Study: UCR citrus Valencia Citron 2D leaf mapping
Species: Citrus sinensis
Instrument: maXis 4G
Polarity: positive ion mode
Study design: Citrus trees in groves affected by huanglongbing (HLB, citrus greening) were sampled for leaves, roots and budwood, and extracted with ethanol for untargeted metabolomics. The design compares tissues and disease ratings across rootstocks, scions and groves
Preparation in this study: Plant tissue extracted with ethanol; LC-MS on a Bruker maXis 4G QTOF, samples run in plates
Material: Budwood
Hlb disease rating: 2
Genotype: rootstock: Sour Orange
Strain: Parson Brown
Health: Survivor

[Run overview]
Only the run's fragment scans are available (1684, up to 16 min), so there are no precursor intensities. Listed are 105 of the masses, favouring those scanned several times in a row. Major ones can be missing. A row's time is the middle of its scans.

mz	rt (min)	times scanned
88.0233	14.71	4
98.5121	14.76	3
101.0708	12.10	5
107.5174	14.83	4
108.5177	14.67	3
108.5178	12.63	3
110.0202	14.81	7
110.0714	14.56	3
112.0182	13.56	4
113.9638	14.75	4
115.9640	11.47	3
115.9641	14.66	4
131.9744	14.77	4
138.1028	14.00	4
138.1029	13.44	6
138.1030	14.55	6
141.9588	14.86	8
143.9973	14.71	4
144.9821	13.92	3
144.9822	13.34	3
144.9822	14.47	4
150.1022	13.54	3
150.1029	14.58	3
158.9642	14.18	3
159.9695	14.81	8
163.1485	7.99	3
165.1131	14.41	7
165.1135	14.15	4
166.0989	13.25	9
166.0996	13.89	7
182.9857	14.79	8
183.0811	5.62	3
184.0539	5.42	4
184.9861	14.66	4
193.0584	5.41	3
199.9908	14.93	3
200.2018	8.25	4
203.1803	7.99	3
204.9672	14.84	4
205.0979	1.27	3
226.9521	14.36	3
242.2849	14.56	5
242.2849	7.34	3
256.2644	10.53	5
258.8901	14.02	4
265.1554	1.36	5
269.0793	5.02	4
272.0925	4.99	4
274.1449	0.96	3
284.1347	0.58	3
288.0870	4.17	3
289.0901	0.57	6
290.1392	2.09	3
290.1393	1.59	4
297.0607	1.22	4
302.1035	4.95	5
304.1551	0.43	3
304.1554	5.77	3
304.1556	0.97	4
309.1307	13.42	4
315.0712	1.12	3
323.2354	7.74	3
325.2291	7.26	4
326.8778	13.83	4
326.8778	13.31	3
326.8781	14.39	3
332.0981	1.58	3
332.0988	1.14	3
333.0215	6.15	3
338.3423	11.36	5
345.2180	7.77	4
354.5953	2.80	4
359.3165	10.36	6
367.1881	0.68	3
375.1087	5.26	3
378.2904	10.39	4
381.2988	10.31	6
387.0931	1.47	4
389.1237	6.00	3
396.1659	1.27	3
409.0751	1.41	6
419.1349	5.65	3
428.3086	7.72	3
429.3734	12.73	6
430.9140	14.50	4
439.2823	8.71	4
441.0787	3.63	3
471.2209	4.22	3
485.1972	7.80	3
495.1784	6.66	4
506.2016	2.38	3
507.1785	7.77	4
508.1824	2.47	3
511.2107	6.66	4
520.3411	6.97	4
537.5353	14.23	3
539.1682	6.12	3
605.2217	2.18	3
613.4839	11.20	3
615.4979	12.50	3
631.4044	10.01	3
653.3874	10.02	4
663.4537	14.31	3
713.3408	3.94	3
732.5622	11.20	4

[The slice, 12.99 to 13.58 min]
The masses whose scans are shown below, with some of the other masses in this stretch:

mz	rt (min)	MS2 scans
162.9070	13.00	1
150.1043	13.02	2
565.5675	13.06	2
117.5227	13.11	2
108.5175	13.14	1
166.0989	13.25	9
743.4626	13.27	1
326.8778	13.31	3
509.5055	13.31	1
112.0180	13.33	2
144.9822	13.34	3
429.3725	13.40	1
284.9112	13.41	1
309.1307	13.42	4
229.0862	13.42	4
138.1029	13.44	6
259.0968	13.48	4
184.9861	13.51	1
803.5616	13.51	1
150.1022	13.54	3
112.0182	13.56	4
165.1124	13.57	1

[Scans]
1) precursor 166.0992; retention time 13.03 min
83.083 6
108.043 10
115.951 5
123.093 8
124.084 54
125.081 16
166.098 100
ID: Tentative composition C8H12N3O+. This scan alone may not settle the call.

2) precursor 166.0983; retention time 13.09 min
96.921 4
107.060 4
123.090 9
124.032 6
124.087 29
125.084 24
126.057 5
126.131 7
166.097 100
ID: Tentative composition C8H12N3O+.
Peaks: 166.097 = C8H12N3O+ precursor; 124.087 = C6H10N3+ loss of C2H2O; 123.090 = C7H11N2+ loss of HNCO; 107.060 = C6H7N2+ loss of C2H5NO

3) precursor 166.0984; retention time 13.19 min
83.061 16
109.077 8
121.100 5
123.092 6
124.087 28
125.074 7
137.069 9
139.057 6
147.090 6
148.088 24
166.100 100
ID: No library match. Candidate ion formulas, none certain: C8H12N3O+ 0.19. Precursor loses H2O to 148.088, C2H2O to 124.087, HNCO to 123.092. Low-mass fragments fit 123.092 C7H11N2+, 109.077 C6H9N2+, 83.061 C4H7N2+.

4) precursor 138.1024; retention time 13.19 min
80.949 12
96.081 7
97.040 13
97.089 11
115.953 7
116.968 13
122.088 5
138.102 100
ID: Tentative composition C7H12N3+. This scan alone may not settle the call.

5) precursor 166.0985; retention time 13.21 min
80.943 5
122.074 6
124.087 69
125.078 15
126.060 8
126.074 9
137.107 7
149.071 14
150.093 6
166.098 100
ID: Tentative composition C8H12N3O+. This scan alone may not settle the call.
Peaks: 166.098 = C8H12N3O+ precursor; 149.071 = C8H9N2O+ loss of NH3; 124.087 = C6H10N3+ loss of C2H2O

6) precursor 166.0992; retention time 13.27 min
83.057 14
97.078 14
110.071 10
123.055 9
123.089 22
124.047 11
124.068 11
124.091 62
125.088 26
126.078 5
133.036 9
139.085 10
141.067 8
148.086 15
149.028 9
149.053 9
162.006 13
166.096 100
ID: Composition C8H12N3O+; not identified further. This scan alone may not settle the call.

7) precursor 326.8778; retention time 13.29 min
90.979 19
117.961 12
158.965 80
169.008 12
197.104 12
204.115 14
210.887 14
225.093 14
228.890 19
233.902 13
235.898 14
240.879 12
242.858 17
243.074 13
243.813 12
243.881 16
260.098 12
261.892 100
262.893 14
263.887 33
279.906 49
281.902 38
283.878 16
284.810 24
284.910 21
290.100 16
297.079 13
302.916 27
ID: Reads as inorganic or metal-containing ion. This scan alone may not settle the call.

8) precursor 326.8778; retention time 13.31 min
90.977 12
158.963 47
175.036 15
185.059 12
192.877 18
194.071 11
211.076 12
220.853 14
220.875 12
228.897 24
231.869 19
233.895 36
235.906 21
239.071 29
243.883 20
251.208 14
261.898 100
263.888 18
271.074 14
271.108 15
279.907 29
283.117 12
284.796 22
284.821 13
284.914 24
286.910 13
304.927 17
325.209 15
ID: Reads as inorganic or metal-containing ion. This scan alone may not settle the call.

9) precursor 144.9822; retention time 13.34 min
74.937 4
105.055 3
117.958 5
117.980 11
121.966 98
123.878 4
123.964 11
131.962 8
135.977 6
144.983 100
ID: Reads as inorganic or metal-containing ion.

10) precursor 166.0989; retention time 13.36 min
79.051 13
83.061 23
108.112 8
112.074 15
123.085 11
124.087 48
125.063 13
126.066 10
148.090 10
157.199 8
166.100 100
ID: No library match. Candidate ion formulas, none certain: C8H12N3O+ 0.37. Low-mass fragments fit 83.061 C4H7N2+.

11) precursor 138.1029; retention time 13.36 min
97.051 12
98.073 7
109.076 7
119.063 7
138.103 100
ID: Likely formula C7H11N3 ([M+H]+, ion C7H12N3+).

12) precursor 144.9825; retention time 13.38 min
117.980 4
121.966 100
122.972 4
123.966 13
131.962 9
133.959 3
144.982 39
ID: Reads as inorganic or metal-containing ion.

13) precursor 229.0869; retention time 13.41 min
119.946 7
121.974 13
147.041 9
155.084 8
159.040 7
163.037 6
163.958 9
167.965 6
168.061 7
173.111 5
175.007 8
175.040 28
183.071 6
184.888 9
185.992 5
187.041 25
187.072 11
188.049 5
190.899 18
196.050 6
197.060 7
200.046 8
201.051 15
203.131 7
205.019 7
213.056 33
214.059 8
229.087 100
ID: Tentative composition C14H13O3+.

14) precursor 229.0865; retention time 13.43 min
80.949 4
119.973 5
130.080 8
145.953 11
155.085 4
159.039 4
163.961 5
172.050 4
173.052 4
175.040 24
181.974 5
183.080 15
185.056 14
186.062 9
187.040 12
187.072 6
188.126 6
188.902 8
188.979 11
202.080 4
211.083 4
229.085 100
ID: Tentative composition C14H13O3+.

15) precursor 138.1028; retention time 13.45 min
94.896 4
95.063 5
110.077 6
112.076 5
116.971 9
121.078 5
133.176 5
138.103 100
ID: Composition C7H12N3+; not identified further. This scan alone may not settle the call.

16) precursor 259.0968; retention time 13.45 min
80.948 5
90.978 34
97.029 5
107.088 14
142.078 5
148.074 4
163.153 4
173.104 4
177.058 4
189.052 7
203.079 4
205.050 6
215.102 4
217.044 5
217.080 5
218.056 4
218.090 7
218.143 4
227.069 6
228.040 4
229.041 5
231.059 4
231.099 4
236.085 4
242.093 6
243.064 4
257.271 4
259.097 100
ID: Tentative composition C15H15O4+.

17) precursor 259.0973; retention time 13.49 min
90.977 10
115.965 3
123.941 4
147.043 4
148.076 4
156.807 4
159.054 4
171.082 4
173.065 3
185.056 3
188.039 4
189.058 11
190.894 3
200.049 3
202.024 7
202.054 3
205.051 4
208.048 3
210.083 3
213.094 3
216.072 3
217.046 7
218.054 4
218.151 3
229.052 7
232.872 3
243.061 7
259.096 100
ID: Tentative composition C15H15O4+.

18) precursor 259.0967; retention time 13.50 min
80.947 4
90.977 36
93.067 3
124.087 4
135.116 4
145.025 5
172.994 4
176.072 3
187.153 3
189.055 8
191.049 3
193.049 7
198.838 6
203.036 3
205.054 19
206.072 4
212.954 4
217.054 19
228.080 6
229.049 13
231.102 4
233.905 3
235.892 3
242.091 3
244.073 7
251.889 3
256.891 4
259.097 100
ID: Tentative composition C15H15O4+.

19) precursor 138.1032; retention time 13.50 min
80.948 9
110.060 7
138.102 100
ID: Tentative composition C7H12N3+.

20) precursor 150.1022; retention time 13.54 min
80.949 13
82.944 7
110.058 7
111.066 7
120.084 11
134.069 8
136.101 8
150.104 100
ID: Tentative composition C8H12N3+. This scan alone may not settle the call.

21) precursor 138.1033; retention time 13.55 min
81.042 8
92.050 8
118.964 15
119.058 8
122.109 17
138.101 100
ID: Tentative composition C7H12N3+. This scan alone may not settle the call.

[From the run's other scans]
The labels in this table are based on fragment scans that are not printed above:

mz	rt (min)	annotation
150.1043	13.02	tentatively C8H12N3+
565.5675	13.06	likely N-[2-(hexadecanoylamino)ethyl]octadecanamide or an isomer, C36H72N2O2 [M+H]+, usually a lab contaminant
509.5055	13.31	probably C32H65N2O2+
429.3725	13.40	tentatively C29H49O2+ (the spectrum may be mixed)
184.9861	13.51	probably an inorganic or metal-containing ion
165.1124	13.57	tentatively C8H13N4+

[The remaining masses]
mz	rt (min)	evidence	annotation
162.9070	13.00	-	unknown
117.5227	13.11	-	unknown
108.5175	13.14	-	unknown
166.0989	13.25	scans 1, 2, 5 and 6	tentatively C8H12N3O+
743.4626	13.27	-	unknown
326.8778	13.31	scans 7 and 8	probably an inorganic or metal-containing ion
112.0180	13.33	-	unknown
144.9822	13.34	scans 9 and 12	probably an inorganic or metal-containing ion
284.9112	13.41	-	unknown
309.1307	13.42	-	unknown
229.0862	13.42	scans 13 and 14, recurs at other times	tentatively C14H13O3+ (perhaps background, or a peak's tail)
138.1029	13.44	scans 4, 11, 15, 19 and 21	probably C7H11N3 [M+H]+
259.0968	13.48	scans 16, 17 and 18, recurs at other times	tentatively C15H15O4+ (perhaps background, or a peak's tail)
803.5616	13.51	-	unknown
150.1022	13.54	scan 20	tentatively C8H12N3+
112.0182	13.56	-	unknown